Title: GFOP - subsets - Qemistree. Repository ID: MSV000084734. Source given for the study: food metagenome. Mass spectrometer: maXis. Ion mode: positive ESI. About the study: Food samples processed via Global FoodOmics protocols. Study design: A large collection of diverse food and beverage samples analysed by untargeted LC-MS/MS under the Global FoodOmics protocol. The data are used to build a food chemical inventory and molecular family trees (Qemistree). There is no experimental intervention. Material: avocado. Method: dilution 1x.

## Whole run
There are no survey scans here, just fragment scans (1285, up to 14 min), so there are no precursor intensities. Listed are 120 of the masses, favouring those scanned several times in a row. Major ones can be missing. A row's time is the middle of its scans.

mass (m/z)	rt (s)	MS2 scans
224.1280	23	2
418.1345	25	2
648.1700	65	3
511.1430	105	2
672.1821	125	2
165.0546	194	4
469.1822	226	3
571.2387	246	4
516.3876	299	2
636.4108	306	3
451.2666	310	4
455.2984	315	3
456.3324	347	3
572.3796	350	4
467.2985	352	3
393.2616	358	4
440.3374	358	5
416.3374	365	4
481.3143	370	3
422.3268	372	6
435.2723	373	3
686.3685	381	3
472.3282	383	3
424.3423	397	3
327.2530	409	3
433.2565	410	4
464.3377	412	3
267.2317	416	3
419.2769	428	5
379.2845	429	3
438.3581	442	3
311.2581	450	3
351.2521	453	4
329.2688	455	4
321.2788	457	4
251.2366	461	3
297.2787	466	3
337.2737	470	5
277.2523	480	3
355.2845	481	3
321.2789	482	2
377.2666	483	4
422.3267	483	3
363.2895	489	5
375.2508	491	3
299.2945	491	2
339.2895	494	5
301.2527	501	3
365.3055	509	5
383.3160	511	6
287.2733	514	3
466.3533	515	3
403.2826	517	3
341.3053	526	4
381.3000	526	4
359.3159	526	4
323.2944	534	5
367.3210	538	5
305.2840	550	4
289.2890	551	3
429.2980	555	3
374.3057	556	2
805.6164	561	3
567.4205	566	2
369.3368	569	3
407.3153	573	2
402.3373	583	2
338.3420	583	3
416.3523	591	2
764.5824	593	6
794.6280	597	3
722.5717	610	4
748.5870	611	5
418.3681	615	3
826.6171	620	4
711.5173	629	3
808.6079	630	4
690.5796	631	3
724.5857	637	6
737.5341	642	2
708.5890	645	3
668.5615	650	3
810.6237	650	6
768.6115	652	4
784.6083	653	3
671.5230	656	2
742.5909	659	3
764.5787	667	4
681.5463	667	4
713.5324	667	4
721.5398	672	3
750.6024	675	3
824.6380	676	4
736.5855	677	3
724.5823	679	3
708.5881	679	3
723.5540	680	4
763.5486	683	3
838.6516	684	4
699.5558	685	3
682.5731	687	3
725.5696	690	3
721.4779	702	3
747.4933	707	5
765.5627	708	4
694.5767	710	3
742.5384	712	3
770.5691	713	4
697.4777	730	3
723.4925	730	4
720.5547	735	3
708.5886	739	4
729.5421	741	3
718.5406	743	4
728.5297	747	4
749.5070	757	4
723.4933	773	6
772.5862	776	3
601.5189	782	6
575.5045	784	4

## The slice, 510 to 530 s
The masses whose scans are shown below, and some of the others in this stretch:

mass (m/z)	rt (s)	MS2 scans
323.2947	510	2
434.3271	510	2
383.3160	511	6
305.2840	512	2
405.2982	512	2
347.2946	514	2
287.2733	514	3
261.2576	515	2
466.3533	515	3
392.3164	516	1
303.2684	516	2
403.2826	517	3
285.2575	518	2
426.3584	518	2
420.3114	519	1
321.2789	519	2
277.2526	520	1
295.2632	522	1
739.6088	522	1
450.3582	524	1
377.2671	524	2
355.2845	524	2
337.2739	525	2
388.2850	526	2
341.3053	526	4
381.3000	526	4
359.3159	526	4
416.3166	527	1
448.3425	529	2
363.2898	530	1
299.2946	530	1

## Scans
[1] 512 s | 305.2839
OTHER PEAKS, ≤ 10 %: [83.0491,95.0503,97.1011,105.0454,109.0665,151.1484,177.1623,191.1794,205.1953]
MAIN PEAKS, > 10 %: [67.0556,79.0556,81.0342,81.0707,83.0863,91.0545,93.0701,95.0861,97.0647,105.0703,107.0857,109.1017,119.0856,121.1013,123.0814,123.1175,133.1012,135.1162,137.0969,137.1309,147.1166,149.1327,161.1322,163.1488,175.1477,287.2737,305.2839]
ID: Composition C21H37O+; not identified further.
Peak assignments:
m/z 305.2839 precursor
m/z 287.2737 C21H35+ (H2O lost)
m/z 205.1953 C15H25+
m/z 191.1794 C14H23+
m/z 175.1477 C13H19+
m/z 163.1488 C12H19+
m/z 161.1322 C12H17+
m/z 151.1484 C11H19+
m/z 149.1327 C11H17+
m/z 147.1166 C11H15+
m/z 137.0969 C9H13O+
m/z 133.1012 C10H13+
m/z 123.1175 C9H15+
m/z 123.0814 C8H11O+
m/z 119.0856 C9H11+
m/z 109.1017 C8H13+
m/z 107.0857 C8H11+
m/z 105.0703 C8H9+
m/z 97.1011 C7H13+
m/z 97.0647 C6H9O+
m/z 95.0861 C7H11+
m/z 93.0701 C7H9+
m/z 91.0545 C7H7+
m/z 83.0863 C6H11+
m/z 83.0491 C5H7O+
m/z 81.0707 C6H9+
m/z 81.0342 C5H5O+

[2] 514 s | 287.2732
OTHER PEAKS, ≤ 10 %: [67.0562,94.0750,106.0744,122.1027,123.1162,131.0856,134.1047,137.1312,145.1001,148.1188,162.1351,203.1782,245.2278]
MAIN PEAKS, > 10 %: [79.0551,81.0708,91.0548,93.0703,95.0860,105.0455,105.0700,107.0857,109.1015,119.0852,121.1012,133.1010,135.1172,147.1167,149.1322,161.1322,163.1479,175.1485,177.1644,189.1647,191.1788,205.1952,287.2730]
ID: Composition C21H35+; not identified further.
Peak assignments:
m/z 287.2730 precursor
m/z 205.1952 C15H25+ (C6H10 lost)
m/z 191.1788 C14H23+ (C7H12 lost)
m/z 189.1647 C14H21+ (C7H14 lost)
m/z 177.1644 C13H21+
m/z 175.1485 C13H19+
m/z 163.1479 C12H19+
m/z 161.1322 C12H17+
m/z 149.1322 C11H17+
m/z 147.1167 C11H15+
m/z 133.1010 C10H13+
m/z 131.0856 C10H11+
m/z 123.1162 C9H15+
m/z 119.0852 C9H11+
m/z 109.1015 C8H13+
m/z 107.0857 C8H11+
m/z 105.0700 C8H9+
m/z 95.0860 C7H11+
m/z 93.0703 C7H9+
m/z 91.0548 C7H7+
m/z 81.0708 C6H9+
m/z 79.0551 C6H7+

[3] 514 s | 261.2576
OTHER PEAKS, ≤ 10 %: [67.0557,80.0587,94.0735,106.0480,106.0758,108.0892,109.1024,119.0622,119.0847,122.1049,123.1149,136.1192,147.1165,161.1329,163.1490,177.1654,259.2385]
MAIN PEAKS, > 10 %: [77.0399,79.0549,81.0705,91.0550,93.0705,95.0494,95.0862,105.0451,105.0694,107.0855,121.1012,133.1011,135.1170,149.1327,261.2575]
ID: Composition C19H33+; not identified further.
Peak assignments:
m/z 261.2575 precursor
m/z 163.1490 C12H19+ (C7H14 lost)
m/z 149.1327 C11H17+
m/z 147.1165 C11H15+
m/z 133.1011 C10H13+
m/z 119.0847 C9H11+
m/z 107.0855 C8H11+
m/z 105.0694 C8H9+
m/z 95.0862 C7H11+
m/z 93.0705 C7H9+
m/z 91.0550 C7H7+
m/z 81.0705 C6H9+
m/z 79.0549 C6H7+

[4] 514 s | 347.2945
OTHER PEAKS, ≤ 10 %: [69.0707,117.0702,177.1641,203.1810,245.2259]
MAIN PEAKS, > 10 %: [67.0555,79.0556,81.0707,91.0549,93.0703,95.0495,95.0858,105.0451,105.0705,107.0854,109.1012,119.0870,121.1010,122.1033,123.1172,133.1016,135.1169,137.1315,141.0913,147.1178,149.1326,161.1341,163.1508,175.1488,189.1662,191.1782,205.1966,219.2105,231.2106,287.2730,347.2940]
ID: A weak lead: FA 23:4, C23H38O2, [M+H]+.
Peak assignments:
m/z 347.2940 precursor
m/z 287.2730 C21H35+ (C2H4O2 lost)
m/z 245.2259 C18H29+
m/z 231.2106 C17H27+
m/z 219.2105 C16H27+
m/z 177.1641 C13H21+
m/z 175.1488 C13H19+
m/z 149.1326 C11H17+
m/z 147.1178 C11H15+
m/z 141.0913 C8H13O2+
m/z 133.1016 C10H13+
m/z 123.1172 C9H15+
m/z 117.0702 C9H9+
m/z 109.1012 C8H13+
m/z 107.0854 C8H11+
m/z 105.0705 C8H9+
m/z 95.0858 C7H11+
m/z 95.0495 C6H7O+
m/z 93.0703 C7H9+
m/z 91.0549 C7H7+
m/z 81.0707 C6H9+
m/z 69.0707 C5H9+

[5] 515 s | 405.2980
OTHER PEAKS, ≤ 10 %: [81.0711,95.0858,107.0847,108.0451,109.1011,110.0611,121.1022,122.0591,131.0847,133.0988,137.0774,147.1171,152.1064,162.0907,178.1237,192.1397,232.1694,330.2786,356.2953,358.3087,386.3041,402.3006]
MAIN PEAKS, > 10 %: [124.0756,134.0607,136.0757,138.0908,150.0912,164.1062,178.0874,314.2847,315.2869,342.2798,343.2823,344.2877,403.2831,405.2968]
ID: Composition C23H42NaO4+; not identified further. This ion alone may not settle the call.

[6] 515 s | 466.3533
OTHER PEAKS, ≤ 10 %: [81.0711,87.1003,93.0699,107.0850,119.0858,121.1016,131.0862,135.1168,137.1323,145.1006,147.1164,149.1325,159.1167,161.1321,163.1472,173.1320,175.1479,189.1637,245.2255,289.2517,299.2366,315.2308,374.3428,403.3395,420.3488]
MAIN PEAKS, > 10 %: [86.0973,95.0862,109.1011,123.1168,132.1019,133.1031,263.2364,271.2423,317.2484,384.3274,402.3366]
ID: C27H48NO5+; most likely C27H47NO5 as [M+H]+. No structure assigned.
Peak assignments:
m/z 420.3488 C26H46NO3+ (CH2O2 lost)
m/z 402.3366 C26H44NO2+ (CH2O2 + H2O lost)
m/z 384.3274 C26H42NO+
m/z 374.3428 C25H44NO+ (C2H4O4 lost)
m/z 317.2484 C21H33O2+
m/z 271.2423 C20H31+
m/z 263.2364 C18H31O+
m/z 189.1637 C14H21+
m/z 175.1479 C13H19+
m/z 173.1320 C13H17+
m/z 161.1321 C12H17+
m/z 159.1167 C12H15+
m/z 149.1325 C11H17+
m/z 147.1164 C11H15+
m/z 145.1006 C11H13+
m/z 137.1323 C10H17+
m/z 132.1019 C6H14NO2+
m/z 131.0862 C10H11+
m/z 123.1168 C9H15+
m/z 119.0858 C9H11+
m/z 109.1011 C8H13+
m/z 107.0850 C8H11+
m/z 95.0862 C7H11+
m/z 93.0699 C7H9+
m/z 86.0973 C5H12N+

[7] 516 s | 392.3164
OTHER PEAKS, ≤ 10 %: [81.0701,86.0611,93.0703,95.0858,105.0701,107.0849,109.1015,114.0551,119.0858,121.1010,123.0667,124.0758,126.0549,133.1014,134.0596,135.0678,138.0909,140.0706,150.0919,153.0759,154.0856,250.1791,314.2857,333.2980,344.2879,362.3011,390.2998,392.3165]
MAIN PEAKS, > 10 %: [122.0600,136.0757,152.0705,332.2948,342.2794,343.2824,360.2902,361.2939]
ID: Composition C24H42NO3+; not identified further.
Peak assignments:
m/z 392.3165 precursor
m/z 360.2902 C23H38NO2+ (CH4O lost)
m/z 342.2794 C23H36NO+
m/z 332.2948 C22H38NO+ (C2H4O2 lost)
m/z 154.0856 C8H12NO2+
m/z 152.0705 C8H10NO2+
m/z 140.0706 C7H10NO2+
m/z 136.0757 C8H10NO+
m/z 124.0758 C7H10NO+
m/z 122.0600 C7H8NO+
m/z 114.0551 C5H8NO2+

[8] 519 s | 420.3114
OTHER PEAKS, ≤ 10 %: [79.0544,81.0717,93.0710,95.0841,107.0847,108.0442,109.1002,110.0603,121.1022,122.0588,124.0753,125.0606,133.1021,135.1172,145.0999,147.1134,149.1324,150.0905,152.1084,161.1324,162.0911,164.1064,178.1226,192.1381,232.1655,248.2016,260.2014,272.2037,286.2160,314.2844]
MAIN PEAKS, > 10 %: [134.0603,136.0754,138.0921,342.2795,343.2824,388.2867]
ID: Tentative composition C25H42NO4+.
Peak assignments:
m/z 388.2867 C24H38NO3+ (CH4O lost)
m/z 342.2795 C23H36NO+ (C2H6O3 lost)
m/z 314.2844 C22H36N+
m/z 260.2014 C17H26NO+
m/z 248.2016 C16H26NO+
m/z 192.1381 C12H18NO+
m/z 178.1226 C11H16NO+
m/z 164.1064 C10H14NO+
m/z 162.0911 C10H12NO+
m/z 149.1324 C11H17+
m/z 138.0921 C8H12NO+
m/z 136.0754 C8H10NO+
m/z 134.0603 C8H8NO+
m/z 133.1021 C10H13+
m/z 125.0606 C7H9O2+
m/z 124.0753 C7H10NO+
m/z 108.0442 C6H6NO+
m/z 93.0710 C7H9+

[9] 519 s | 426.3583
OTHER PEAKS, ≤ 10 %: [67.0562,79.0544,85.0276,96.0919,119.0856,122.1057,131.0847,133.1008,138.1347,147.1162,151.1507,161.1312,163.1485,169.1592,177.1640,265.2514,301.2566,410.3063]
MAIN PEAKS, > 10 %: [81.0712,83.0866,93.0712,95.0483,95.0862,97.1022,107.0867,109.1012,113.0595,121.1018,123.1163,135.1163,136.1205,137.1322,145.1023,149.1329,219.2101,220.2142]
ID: C25H48NO4+; most likely C25H44O4 as [M+NH4]+. No structure assigned.
Peak assignments:
m/z 219.2101 C16H27+
m/z 177.1640 C13H21+
m/z 169.1592 C11H21O+
m/z 163.1485 C12H19+
m/z 149.1329 C11H17+
m/z 147.1162 C11H15+
m/z 145.1023 C11H13+
m/z 137.1322 C10H17+
m/z 133.1008 C10H13+
m/z 123.1163 C9H15+
m/z 119.0856 C9H11+
m/z 113.0595 C6H9O2+
m/z 109.1012 C8H13+
m/z 107.0867 C8H11+
m/z 97.1022 C7H13+
m/z 95.0862 C7H11+
m/z 95.0483 C6H7O+
m/z 85.0276 C4H5O2+
m/z 79.0544 C6H7+

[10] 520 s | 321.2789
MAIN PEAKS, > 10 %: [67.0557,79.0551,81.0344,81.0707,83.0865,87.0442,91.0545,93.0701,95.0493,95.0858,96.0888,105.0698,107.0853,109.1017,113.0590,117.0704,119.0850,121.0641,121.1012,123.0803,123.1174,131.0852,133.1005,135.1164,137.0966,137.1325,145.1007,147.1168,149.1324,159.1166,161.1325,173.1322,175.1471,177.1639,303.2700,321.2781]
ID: Composition C21H37O2+; not identified further. This scan alone may not settle the call.
Peak assignments:
m/z 321.2781 precursor
m/z 177.1639 C13H21+
m/z 173.1322 C13H17+
m/z 161.1325 C12H17+
m/z 159.1166 C12H15+
m/z 149.1324 C11H17+
m/z 147.1168 C11H15+
m/z 145.1007 C11H13+
m/z 137.1325 C10H17+
m/z 137.0966 C9H13O+
m/z 133.1005 C10H13+
m/z 131.0852 C10H11+
m/z 123.1174 C9H15+
m/z 123.0803 C8H11O+
m/z 121.0641 C8H9O+
m/z 119.0850 C9H11+
m/z 117.0704 C9H9+
m/z 113.0590 C6H9O2+
m/z 109.1017 C8H13+
m/z 107.0853 C8H11+
m/z 105.0698 C8H9+
m/z 95.0858 C7H11+
m/z 95.0493 C6H7O+
m/z 93.0701 C7H9+
m/z 91.0545 C7H7+
m/z 87.0442 C4H7O2+
m/z 83.0865 C6H11+
m/z 81.0707 C6H9+
m/z 81.0344 C5H5O+
m/z 79.0551 C6H7+

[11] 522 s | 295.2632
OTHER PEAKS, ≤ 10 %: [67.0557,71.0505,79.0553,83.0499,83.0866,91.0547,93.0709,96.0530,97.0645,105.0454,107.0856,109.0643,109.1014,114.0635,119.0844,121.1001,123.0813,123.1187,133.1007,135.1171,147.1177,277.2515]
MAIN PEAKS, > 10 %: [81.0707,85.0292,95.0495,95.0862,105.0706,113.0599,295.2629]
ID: Composition C19H35O2+; not identified further.
Peak assignments:
m/z 295.2629 precursor
m/z 147.1177 C11H15+
m/z 133.1007 C10H13+
m/z 113.0599 C6H9O2+
m/z 109.1014 C8H13+
m/z 109.0643 C7H9O+
m/z 107.0856 C8H11+
m/z 105.0706 C8H9+
m/z 95.0862 C7H11+
m/z 95.0495 C6H7O+
m/z 93.0709 C7H9+
m/z 91.0547 C7H7+
m/z 85.0292 C4H5O2+
m/z 81.0707 C6H9+
m/z 79.0553 C6H7+

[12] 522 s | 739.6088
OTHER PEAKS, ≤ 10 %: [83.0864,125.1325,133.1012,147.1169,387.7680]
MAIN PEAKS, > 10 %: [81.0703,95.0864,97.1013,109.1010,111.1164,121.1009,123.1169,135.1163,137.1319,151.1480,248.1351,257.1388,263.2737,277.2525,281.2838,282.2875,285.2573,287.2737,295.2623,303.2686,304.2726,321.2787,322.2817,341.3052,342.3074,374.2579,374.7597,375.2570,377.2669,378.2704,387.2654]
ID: C42H84NaO8+; most likely C21H42O4 as [2M+Na]+. No structure assigned. This ion alone may not settle the call.
Peak assignments:
m/z 341.3052 C21H41O3+
m/z 321.2787 C21H37O2+
m/z 303.2686 C21H35O+
m/z 295.2623 C17H36NaO2+
m/z 287.2737 C21H35+
m/z 285.2573 C21H33+
m/z 281.2838 C19H37O+
m/z 277.2525 C19H33O+
m/z 263.2737 C19H35+
m/z 257.1388 C13H21O5+
m/z 151.1480 C11H19+
m/z 147.1169 C11H15+
m/z 137.1319 C10H17+
m/z 133.1012 C10H13+
m/z 125.1325 C9H17+
m/z 123.1169 C9H15+
m/z 111.1164 C8H15+
m/z 109.1010 C8H13+
m/z 97.1013 C7H13+
m/z 95.0864 C7H11+
m/z 83.0864 C6H11+
m/z 81.0703 C6H9+

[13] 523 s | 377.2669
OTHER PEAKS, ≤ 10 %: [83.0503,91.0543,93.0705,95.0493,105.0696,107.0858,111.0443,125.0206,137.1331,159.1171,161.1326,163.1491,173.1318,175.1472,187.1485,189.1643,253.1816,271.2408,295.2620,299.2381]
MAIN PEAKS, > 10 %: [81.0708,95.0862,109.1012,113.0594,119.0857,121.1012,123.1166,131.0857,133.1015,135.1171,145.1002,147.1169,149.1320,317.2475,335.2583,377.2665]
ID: By mass alone: 161.1326 C12H17+, 159.1171 C12H15+, 149.1320 C11H17+, 147.1169 C11H15+, 137.1331 C10H17+, 133.1015 C10H13+, 131.0857 C10H11+, 123.1166 C9H15+, 119.0857 C9H11+, 111.0443 C6H7O2+, 109.1012 C8H13+, 107.0858 C8H11+, 105.0696 C8H9+, 95.0862 C7H11+, 95.0493 C6H7O+, 93.0705 C7H9+, 91.0543 C7H7+. Often a marker: 91.0543 (benzyl or tropylium); isomers are possible.

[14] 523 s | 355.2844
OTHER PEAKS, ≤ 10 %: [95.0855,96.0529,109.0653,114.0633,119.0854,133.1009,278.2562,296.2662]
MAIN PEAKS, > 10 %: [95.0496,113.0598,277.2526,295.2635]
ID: C21H39O4+; most likely C21H38O4 as [M+H]+. No structure assigned.
Structure candidates for C21H38O4 [M+H]+, most likely first:
Persenone B, CCCCCCCCCCCCCC=CC(=O)CC(O)COC(C)=O 0.38
[(2R,3R,4R)-2-methyl-5-oxo-4-tetradecyloxolan-3-yl] acetate, CCCCCCCCCCCCCCC1C(=O)OC(C)C1OC(C)=O 0.04
7-(2-hydroxytetradecyl)-2,6-dioxabicyclo[3.3.1]nonan-3-one, CCCCCCCCCCCCC(O)CC1CC2CC(CC(=O)O2)O1 0.03
none of these 0.55
Peak assignments:
m/z 295.2635 C19H35O2+ (C2H4O2 lost)
m/z 277.2526 C19H33O+ (C2H6O3 lost)
m/z 113.0598 C6H9O2+
m/z 95.0496 C6H7O+

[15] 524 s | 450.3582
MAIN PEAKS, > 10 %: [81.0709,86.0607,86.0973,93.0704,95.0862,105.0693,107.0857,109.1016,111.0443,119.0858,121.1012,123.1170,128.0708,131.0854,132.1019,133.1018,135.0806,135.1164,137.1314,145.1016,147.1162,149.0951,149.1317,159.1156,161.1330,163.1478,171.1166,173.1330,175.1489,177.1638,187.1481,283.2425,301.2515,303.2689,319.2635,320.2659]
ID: Composition C27H48NO4+; not identified further. Class: Carboxylic acids and derivatives.
Peak assignments:
m/z 319.2635 C21H35O2+
m/z 303.2689 C21H35O+
m/z 187.1481 C14H19+
m/z 177.1638 C13H21+
m/z 175.1489 C13H19+
m/z 173.1330 C13H17+
m/z 171.1166 C13H15+
m/z 163.1478 C12H19+
m/z 161.1330 C12H17+
m/z 149.1317 C11H17+
m/z 147.1162 C11H15+
m/z 145.1016 C11H13+
m/z 135.0806 C9H11O+
m/z 133.1018 C10H13+
m/z 132.1019 C6H14NO2+
m/z 131.0854 C10H11+
m/z 128.0708 C6H10NO2+
m/z 123.1170 C9H15+
m/z 119.0858 C9H11+
m/z 111.0443 C6H7O2+
m/z 109.1016 C8H13+
m/z 107.0857 C8H11+
m/z 105.0693 C8H9+
m/z 95.0862 C7H11+
m/z 93.0704 C7H9+
m/z 86.0973 C5H12N+
m/z 86.0607 C4H8NO+
m/z 81.0709 C6H9+

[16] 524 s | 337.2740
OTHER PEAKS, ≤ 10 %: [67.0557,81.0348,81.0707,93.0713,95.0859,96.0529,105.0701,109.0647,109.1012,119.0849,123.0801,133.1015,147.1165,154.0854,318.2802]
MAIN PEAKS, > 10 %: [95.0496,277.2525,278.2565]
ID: Elutes with scan 14, and the two masses fit one molecule, C21H38O4, as [M+H]+ there and [M+H-H2O]+ here. That would make the ion C21H37O3+.
Peak assignments:
m/z 277.2525 C19H33O+ (C2H4O2 lost)
m/z 109.0647 C7H9O+
m/z 95.0496 C6H7O+

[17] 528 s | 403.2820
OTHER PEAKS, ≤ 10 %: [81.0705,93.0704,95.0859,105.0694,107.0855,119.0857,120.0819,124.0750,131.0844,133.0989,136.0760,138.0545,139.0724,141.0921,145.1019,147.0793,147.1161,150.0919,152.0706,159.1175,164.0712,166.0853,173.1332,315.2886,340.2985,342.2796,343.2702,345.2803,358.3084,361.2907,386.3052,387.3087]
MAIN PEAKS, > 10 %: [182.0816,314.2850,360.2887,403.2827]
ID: By mass alone: 173.1332 C13H17+, 159.1175 C12H15+, 152.0706 C8H10NO2+, 150.0919 C9H12NO+, 145.1019 C11H13+, 136.0760 C8H10NO+, 119.0857 C9H11+, 107.0855 C8H11+, 105.0694 C8H9+, 95.0859 C7H11+, 93.0704 C7H9+, 81.0705 C6H9+. Often a marker: 136.0760 (tyrosine immonium); isomers are possible.

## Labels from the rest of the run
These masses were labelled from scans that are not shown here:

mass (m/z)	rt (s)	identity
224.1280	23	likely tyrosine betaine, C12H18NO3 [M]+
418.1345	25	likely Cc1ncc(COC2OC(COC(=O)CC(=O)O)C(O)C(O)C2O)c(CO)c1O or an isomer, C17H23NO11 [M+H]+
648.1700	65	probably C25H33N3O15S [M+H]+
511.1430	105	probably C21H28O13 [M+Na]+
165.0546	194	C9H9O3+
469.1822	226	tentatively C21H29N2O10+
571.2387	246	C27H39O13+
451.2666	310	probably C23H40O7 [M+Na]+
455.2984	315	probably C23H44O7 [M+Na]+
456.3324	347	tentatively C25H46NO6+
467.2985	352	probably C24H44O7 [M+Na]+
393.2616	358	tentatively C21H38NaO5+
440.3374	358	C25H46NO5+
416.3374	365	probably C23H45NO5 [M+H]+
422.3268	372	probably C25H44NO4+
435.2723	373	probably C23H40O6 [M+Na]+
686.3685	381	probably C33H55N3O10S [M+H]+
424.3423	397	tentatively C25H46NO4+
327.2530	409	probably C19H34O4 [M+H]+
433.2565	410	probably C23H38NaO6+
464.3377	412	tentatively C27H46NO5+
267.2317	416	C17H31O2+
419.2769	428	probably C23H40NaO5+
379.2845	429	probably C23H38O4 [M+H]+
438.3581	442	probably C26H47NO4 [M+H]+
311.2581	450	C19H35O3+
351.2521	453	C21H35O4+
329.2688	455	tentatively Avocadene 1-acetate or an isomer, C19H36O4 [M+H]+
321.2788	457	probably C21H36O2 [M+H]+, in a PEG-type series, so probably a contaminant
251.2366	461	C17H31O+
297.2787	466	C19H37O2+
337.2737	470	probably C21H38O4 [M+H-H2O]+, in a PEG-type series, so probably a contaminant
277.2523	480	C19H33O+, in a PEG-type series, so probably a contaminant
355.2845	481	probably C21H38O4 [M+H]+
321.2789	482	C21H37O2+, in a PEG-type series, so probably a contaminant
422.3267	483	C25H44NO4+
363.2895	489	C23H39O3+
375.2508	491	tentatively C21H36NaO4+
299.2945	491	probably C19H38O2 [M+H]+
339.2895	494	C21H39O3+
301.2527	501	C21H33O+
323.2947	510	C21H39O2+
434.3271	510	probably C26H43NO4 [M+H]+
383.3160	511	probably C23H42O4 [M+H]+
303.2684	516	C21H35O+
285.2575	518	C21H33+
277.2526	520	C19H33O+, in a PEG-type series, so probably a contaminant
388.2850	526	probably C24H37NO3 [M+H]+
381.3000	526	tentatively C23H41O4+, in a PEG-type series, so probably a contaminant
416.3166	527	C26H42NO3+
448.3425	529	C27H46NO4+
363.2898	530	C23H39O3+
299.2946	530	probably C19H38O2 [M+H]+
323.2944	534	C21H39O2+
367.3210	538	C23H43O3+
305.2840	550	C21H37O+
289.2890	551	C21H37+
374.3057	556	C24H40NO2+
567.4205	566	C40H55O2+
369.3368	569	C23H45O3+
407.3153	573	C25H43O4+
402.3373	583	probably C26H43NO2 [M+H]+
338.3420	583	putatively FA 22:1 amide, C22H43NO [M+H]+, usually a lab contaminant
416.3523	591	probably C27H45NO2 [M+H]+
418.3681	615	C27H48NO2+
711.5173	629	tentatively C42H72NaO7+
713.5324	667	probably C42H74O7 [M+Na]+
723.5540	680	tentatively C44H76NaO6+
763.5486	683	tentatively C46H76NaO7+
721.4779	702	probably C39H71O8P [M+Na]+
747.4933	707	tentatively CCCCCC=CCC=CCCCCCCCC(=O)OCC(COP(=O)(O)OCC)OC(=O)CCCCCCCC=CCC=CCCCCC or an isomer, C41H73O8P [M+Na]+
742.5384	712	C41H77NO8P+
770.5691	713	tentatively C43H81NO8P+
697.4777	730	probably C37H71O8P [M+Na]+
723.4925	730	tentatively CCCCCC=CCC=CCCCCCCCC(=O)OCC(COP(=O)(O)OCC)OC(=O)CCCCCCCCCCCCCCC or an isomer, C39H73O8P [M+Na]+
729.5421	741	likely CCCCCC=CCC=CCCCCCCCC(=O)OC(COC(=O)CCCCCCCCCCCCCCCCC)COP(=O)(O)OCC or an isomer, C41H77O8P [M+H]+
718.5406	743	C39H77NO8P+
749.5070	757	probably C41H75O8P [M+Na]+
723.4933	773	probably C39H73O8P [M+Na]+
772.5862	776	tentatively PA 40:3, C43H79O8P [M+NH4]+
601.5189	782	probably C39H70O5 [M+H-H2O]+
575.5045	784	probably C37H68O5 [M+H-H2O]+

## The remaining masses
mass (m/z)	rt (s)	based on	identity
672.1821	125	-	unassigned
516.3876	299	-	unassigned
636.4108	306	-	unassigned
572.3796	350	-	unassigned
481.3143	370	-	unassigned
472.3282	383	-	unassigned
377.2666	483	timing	probably [M+Na]+ of the molecule that gives 355.2845 (C21H38O4)
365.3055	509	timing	probably [M+H-H2O]+ of the molecule that gives 383.3160 (C23H42O4)
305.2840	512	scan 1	C21H37O+
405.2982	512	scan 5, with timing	probably [M+Na]+ of the molecule that gives 383.3160 (C23H42O4)
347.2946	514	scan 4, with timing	tentatively FA 23:4, C23H38O2 [M+H]+, though it may just be [M+H-2H2O]+ of the molecule that gives 383.3160 (C23H42O4)
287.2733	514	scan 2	C21H35+
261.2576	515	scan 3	C19H33+
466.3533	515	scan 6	probably C27H47NO5 [M+H]+
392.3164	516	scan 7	C24H42NO3+
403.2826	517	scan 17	unassigned
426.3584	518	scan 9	probably C25H44O4 [M+NH4]+
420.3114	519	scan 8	tentatively C25H42NO4+
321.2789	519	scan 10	probably C21H37O2+, in a PEG-type series, so probably a contaminant
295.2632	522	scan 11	C19H35O2+
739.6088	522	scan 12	probably C21H42O4 [2M+Na]+
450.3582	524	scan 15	C27H48NO4+
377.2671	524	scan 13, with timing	probably [M+Na]+ of the molecule that gives 355.2845 (C21H38O4)
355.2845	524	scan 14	probably C21H38O4 [M+H]+
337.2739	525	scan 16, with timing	probably [M+H-H2O]+ of the molecule that gives 355.2845 (C21H38O4)
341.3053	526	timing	probably [M+H-H2O]+ of the molecule that gives 739.6088 (C21H42O4)
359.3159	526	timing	probably [M+H]+ of the molecule that gives 739.6088 (C21H42O4)
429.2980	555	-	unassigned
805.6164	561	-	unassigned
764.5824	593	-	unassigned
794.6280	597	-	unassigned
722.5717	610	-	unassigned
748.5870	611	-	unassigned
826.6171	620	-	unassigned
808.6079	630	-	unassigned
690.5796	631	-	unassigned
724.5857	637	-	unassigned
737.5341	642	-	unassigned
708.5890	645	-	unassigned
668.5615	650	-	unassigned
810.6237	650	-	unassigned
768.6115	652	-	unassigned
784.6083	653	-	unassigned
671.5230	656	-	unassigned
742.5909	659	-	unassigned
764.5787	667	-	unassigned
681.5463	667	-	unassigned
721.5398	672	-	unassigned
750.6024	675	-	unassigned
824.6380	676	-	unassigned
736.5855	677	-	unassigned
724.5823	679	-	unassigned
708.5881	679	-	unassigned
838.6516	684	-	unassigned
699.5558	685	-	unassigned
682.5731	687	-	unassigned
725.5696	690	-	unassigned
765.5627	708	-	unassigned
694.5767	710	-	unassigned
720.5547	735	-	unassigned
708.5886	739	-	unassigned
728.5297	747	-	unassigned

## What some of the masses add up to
- At 481 s, 2 masses probably come from one molecule, C21H38O4: 355.2845 [M+H]+ and 377.2666 [M+Na]+.
- At 511 s, 3 masses probably come from one molecule, C23H42O4: 383.3160 [M+H]+, 405.2982 [M+Na]+ and 365.3055 [M+H-H2O]+.
- At 522 s, 3 masses probably come from one molecule, C21H42O4: 739.6088 [2M+Na]+, 359.3159 [M+H]+ and 341.3053 [M+H-H2O]+.
- At 524 s, 3 masses probably come from one molecule, C21H38O4: 355.2845 [M+H]+, 377.2671 [M+Na]+ and 337.2739 [M+H-H2O]+.